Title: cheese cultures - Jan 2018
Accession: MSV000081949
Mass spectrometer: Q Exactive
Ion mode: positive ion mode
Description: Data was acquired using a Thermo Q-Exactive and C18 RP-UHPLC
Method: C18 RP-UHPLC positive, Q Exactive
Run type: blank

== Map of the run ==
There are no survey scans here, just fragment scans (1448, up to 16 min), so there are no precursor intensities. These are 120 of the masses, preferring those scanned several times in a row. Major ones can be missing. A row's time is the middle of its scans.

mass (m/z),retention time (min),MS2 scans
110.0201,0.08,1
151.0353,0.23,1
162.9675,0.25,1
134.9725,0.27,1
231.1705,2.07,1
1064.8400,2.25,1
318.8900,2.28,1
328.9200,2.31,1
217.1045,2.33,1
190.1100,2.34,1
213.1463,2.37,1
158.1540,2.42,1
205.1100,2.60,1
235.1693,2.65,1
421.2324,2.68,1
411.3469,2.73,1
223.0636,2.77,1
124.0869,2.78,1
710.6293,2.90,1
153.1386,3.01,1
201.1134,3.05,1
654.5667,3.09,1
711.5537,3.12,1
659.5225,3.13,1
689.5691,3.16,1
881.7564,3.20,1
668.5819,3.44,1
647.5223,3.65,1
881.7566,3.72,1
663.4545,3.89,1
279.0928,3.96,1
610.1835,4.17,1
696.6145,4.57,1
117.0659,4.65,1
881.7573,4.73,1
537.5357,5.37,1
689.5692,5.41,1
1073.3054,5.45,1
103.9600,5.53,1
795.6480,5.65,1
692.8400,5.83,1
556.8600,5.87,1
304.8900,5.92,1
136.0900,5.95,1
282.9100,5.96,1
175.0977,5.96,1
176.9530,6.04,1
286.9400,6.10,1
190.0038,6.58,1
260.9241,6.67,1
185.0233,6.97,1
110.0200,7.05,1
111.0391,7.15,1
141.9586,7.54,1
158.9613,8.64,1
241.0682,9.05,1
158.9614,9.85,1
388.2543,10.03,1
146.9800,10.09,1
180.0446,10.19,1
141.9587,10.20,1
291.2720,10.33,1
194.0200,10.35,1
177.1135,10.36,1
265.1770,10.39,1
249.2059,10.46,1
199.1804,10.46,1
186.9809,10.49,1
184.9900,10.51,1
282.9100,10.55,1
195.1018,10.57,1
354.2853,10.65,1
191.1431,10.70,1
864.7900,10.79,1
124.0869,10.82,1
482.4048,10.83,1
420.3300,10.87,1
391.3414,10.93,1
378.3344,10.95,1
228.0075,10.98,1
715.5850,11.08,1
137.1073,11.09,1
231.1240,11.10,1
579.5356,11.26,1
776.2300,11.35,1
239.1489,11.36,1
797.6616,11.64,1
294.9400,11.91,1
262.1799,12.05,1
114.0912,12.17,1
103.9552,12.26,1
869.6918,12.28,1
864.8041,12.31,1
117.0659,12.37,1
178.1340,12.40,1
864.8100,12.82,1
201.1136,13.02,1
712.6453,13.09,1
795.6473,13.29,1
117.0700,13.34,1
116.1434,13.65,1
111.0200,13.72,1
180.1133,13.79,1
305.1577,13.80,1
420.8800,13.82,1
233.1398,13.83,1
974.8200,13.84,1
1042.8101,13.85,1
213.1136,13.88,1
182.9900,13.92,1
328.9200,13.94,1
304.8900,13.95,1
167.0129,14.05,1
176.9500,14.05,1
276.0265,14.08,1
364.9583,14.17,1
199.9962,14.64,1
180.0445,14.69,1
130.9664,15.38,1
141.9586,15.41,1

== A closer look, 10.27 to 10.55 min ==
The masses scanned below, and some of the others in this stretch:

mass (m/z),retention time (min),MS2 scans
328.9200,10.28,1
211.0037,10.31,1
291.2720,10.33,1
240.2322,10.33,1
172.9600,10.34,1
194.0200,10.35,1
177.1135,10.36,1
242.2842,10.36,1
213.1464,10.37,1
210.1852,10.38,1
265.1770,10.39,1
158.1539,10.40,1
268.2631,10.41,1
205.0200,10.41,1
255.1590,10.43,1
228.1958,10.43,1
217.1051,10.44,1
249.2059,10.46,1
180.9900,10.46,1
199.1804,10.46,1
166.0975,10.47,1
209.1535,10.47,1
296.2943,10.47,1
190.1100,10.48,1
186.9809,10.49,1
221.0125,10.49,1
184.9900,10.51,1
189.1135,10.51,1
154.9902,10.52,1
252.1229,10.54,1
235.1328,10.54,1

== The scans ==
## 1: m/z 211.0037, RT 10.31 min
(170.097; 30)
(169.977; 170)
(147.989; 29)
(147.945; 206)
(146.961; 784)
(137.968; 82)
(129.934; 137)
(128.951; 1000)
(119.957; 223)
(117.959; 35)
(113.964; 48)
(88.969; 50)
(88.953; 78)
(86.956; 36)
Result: Reads as inorganic or metal-containing ion. (p = 0.80)

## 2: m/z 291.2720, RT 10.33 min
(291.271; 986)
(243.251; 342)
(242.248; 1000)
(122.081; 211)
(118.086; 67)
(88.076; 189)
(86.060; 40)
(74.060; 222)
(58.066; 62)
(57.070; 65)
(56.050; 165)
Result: By mass alone: 88.076 C4H10NO+, 74.060 C3H8NO+, 58.066 C3H8N+, 57.070 C4H9+, 56.050 C3H6N+.

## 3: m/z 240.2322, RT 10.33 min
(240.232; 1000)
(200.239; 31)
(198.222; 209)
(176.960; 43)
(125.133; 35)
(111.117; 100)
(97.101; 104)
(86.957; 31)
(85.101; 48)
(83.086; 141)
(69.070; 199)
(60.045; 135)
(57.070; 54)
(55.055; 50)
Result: Ion formula C15H30NO+; adduct and structure open. (p = 1.00).
Peak assignments: 55.055 C4H7+ | 57.070 C4H9+ | 60.045 C2H6NO+ | 69.070 C5H9+ | 83.086 C6H11+ | 85.101 C6H13+ | 97.101 C7H13+ | 111.117 C8H15+ | 125.133 C9H17+ | 198.222 C13H28N+ (C2H2O lost) | 240.232 C15H30NO+ precursor

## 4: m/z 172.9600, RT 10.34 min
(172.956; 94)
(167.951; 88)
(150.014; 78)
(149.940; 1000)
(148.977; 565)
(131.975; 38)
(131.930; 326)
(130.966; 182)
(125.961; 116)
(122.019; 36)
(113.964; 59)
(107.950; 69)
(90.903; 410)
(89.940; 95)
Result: Reads as inorganic or metal-containing ion. (p = 0.80)

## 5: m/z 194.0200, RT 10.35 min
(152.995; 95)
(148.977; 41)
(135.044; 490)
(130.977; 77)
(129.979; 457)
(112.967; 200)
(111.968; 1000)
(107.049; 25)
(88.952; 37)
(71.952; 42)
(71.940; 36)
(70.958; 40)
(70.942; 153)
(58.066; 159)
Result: Reads as inorganic or metal-containing ion. (p = 0.80)

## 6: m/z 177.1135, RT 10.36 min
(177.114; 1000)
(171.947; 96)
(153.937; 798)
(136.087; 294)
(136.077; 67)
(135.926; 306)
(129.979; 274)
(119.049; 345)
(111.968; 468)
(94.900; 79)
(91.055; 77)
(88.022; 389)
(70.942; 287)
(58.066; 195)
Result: Ion formula C9H13N4+; adduct and structure open. This ion alone may not settle the call.

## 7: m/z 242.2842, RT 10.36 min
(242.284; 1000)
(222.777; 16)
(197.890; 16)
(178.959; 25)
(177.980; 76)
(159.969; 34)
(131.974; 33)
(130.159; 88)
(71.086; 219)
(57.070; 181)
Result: Ion formula C16H36N+; adduct and structure open. (p = 1.00). Likely class: Organonitrogen compounds.
Peak assignments: 57.070 C4H9+ | 71.086 C5H11+ | 130.159 C8H20N+ | 242.284 C16H36N+ precursor

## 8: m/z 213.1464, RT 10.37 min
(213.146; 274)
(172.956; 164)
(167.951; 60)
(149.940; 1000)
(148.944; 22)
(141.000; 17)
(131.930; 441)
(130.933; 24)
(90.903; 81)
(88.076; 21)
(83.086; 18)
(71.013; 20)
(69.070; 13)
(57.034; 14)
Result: Reads as inorganic or metal-containing ion. (p = 0.80)

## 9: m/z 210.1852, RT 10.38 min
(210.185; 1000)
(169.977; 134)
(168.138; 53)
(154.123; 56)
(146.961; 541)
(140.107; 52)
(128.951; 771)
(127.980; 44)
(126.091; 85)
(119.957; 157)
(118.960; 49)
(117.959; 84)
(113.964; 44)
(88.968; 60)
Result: Reads as inorganic or metal-containing ion. (p = 0.80)

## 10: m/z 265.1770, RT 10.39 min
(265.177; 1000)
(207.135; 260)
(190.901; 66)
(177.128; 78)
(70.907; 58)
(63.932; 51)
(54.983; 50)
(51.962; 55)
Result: Tentative composition C14H26NaO3+. (p = 0.74).
Peak assignments: 177.128 C12H17O+ | 207.135 C11H20NaO2+ (C3H6O lost) | 265.177 C14H26NaO3+ precursor

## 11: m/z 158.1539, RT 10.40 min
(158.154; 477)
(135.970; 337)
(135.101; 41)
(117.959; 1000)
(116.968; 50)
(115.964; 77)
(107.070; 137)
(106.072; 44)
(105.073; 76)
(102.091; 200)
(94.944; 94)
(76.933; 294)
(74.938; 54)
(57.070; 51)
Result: Tentative composition C9H20NO+. Much of the strong signal is not assigned to this ion.

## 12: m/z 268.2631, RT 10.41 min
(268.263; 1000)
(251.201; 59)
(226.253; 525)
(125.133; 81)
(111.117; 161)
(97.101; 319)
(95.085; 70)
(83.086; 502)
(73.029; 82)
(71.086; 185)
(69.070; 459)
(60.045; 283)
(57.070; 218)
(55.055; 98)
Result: Ion formula C17H34NO+; adduct and structure open. (p = 1.00).
Peak assignments: 55.055 C4H7+ | 57.070 C4H9+ | 60.045 C2H6NO+ | 69.070 C5H9+ | 71.086 C5H11+ | 83.086 C6H11+ | 95.085 C7H11+ | 97.101 C7H13+ | 111.117 C8H15+ | 125.133 C9H17+ | 226.253 C15H32N+ (C2H2O lost) | 268.263 C17H34NO+ precursor

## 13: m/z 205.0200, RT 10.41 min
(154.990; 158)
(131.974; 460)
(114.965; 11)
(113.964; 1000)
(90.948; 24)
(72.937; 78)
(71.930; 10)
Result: Reads as inorganic or metal-containing ion. (p = 0.80)

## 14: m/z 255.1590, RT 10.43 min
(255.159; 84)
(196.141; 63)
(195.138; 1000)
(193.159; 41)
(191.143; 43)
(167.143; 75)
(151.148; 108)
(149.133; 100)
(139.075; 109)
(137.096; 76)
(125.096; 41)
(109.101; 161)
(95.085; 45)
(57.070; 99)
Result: Ion formula C14H23O4+; adduct and structure open. (p = 0.99).
Peak assignments: 57.070 C4H9+ | 95.085 C7H11+ | 109.101 C8H13+ | 125.096 C8H13O+ | 137.096 C9H13O+ | 139.075 C8H11O2+ | 149.133 C11H17+ | 151.148 C11H19+ | 167.143 C11H19O+ (C3H4O3 lost) | 191.143 C13H19O+ (CH2O2 + H2O lost) | 193.159 C13H21O+ (CH2O3 lost) | 195.138 C12H19O2+ (C2H4O2 lost) | 255.159 C14H23O4+ precursor

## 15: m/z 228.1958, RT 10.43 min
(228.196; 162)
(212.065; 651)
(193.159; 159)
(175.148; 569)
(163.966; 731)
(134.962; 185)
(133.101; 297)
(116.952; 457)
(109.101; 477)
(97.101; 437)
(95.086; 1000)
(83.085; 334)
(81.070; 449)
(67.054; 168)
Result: Ion formula C13H26NO2+; adduct and structure open. (p = 0.99).
Peak assignments: 67.054 C5H7+ | 81.070 C6H9+ | 83.085 C6H11+ | 95.086 C7H11+ | 97.101 C7H13+ | 109.101 C8H13+ | 133.101 C10H13+ | 175.148 C13H19+ (2 H2O + NH3 lost) | 193.159 C13H21O+ (H2O + NH3 lost) | 228.196 C13H26NO2+ precursor

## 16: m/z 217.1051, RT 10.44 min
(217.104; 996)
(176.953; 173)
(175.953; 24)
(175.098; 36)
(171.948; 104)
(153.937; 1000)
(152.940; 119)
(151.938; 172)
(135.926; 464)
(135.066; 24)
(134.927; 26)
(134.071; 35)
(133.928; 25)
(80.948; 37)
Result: Reads as inorganic or metal-containing ion. A better scan would help confirm this. (p = 0.78)

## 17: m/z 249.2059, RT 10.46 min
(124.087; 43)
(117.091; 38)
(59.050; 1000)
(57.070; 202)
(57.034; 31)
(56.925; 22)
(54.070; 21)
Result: Likely formula C13H28O4 ([M+H]+, ion C13H29O4+). (p = 0.99). Likely class: Organooxygen compounds.
Peak assignments: 57.070 C4H9+ | 59.050 C3H7O+
Structure candidates for C13H28O4 [M+H]+, most likely first: Tri(propylene glycol) butyl ether, CCCCOCC(C)OCC(C)OCC(C)O, p=11% | 2-[2-(2-butoxypropoxy)propoxy]propan-1-ol, CCCCOC(C)COC(C)COC(C)CO, p=4% | 3-[3-(3-butoxypropoxy)propoxy]propan-1-ol, CCCCOCCCOCCCOCCCO, p=3% | not listed, p=82%

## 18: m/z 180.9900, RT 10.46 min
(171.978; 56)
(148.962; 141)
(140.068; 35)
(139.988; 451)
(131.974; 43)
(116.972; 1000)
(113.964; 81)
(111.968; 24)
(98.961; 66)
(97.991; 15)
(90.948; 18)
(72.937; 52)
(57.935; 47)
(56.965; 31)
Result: Reads as inorganic or metal-containing ion. (p = 0.80)

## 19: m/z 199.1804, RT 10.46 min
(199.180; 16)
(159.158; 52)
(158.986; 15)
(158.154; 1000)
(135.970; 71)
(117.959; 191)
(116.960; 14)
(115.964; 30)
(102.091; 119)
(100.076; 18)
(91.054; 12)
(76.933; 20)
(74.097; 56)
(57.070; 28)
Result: Ion formula C11H23N2O+; adduct and structure open. (p = 0.97).
Peak assignments: 74.097 C4H12N+ | 102.091 C5H12NO+ (C6H11N lost) | 158.154 C9H20NO+ (C2H3N lost) | 199.180 C11H23N2O+ precursor

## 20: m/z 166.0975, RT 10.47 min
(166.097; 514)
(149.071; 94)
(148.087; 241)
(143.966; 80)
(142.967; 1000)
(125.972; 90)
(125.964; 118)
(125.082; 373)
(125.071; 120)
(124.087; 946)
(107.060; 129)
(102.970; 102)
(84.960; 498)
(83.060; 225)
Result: Likely formula C8H11N3O ([M+H]+, ion C8H12N3O+).

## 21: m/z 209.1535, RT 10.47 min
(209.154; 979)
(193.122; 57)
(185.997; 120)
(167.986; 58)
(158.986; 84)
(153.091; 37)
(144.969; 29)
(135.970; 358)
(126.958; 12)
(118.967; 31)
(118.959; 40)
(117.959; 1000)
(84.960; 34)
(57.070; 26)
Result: Tentative composition C13H21O2+. This spectrum alone may not be enough to confirm it. Much of the strong signal is not assigned to this ion.

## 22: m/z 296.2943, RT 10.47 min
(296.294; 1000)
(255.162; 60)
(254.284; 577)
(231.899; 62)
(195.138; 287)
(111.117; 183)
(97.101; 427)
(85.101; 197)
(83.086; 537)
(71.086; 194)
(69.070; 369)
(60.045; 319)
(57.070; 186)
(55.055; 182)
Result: Ion formula C19H38NO+; adduct and structure open. (p = 1.00).
Peak assignments: 55.055 C4H7+ | 57.070 C4H9+ | 60.045 C2H6NO+ | 69.070 C5H9+ | 71.086 C5H11+ | 83.086 C6H11+ | 85.101 C6H13+ | 97.101 C7H13+ | 111.117 C8H15+ | 254.284 C17H36N+ (C2H2O lost) | 296.294 C19H38NO+ precursor

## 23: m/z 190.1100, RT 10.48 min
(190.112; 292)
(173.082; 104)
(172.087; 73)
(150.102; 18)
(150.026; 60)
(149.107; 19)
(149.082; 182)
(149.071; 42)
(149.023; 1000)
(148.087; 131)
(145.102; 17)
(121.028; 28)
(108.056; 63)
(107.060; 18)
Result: By mass alone: 149.082 C7H9N4+, 148.087 C8H10N3+, 108.056 C5H6N3+.

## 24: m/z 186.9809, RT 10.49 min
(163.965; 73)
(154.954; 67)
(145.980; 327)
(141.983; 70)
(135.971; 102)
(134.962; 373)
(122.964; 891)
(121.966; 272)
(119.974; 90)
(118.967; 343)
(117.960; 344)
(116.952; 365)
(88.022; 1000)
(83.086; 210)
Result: Reads as inorganic or metal-containing ion. (p = 0.80)

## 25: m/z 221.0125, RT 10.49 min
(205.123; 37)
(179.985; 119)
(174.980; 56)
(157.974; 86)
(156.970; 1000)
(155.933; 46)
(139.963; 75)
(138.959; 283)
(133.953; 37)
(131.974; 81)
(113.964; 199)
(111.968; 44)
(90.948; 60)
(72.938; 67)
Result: Reads as inorganic or metal-containing ion. (p = 0.80)

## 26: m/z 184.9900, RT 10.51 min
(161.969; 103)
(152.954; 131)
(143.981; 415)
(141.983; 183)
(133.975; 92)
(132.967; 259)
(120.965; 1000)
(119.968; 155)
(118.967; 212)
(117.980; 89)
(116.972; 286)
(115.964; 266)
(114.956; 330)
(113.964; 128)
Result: Reads as inorganic or metal-containing ion. (p = 0.80)

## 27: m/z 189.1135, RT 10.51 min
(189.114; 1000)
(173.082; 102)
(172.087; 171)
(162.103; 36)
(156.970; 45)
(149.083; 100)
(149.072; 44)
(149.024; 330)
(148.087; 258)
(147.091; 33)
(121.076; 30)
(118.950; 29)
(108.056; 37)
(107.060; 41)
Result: Ion formula C10H13N4+; adduct and structure open. (p = 0.99).
Peak assignments: 107.060 C6H7N2+ (C4H6N2 lost) | 108.056 C5H6N3+ (C5H7N lost) | 121.076 C7H9N2+ (C3H4N2 lost) | 147.091 C9H11N2+ (CH2N2 lost) | 148.087 C8H10N3+ (C2H3N lost) | 149.083 C7H9N4+ (C3H4 lost) | 162.103 C9H12N3+ (HCN lost) | 172.087 C10H10N3+ (NH3 lost) | 173.082 C9H9N4+ (CH4 lost) | 189.114 C10H13N4+ precursor

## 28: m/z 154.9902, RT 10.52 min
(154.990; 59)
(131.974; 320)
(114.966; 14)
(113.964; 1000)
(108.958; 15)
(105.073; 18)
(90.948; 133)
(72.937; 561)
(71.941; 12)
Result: Reads as inorganic or metal-containing ion. (p = 0.80)

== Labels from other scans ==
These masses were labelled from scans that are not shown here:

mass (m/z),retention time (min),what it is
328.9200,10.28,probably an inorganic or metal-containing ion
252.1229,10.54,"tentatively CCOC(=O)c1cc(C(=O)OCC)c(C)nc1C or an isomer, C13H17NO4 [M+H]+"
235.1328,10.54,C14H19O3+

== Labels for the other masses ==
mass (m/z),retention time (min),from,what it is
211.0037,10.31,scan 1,probably an inorganic or metal-containing ion
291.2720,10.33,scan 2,unknown
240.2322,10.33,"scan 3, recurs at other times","C15H30NO+ (perhaps background, or a peak's tail)"
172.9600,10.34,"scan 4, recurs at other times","probably an inorganic or metal-containing ion (perhaps background, or a peak's tail)"
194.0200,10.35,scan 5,probably an inorganic or metal-containing ion
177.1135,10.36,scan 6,probably C9H13N4+
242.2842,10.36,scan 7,C16H36N+
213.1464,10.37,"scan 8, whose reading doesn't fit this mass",unknown
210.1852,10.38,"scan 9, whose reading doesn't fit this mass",unknown
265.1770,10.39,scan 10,tentatively C14H26NaO3+
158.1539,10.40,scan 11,tentatively C9H20NO+ (the spectrum may be mixed)
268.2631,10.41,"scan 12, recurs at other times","C17H34NO+ (perhaps background, or a peak's tail)"
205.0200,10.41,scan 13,probably an inorganic or metal-containing ion
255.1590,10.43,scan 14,C14H23O4+
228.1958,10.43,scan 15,C13H26NO2+
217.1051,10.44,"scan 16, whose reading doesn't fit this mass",unknown
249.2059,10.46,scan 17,probably C13H28O4 [M+H]+
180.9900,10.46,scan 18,probably an inorganic or metal-containing ion
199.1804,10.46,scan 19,C11H23N2O+
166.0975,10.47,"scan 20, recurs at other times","probably C8H11N3O [M+H]+ (perhaps background, or a peak's tail)"
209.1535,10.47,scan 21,tentatively C13H21O2+ (the spectrum may be mixed)
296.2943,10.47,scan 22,C19H38NO+
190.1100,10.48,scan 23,unknown
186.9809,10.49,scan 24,probably an inorganic or metal-containing ion
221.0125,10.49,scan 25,probably an inorganic or metal-containing ion
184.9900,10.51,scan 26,probably an inorganic or metal-containing ion
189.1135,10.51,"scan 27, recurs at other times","C10H13N4+ (perhaps background, or a peak's tail)"
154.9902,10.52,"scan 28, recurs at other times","probably an inorganic or metal-containing ion (perhaps background, or a peak's tail)"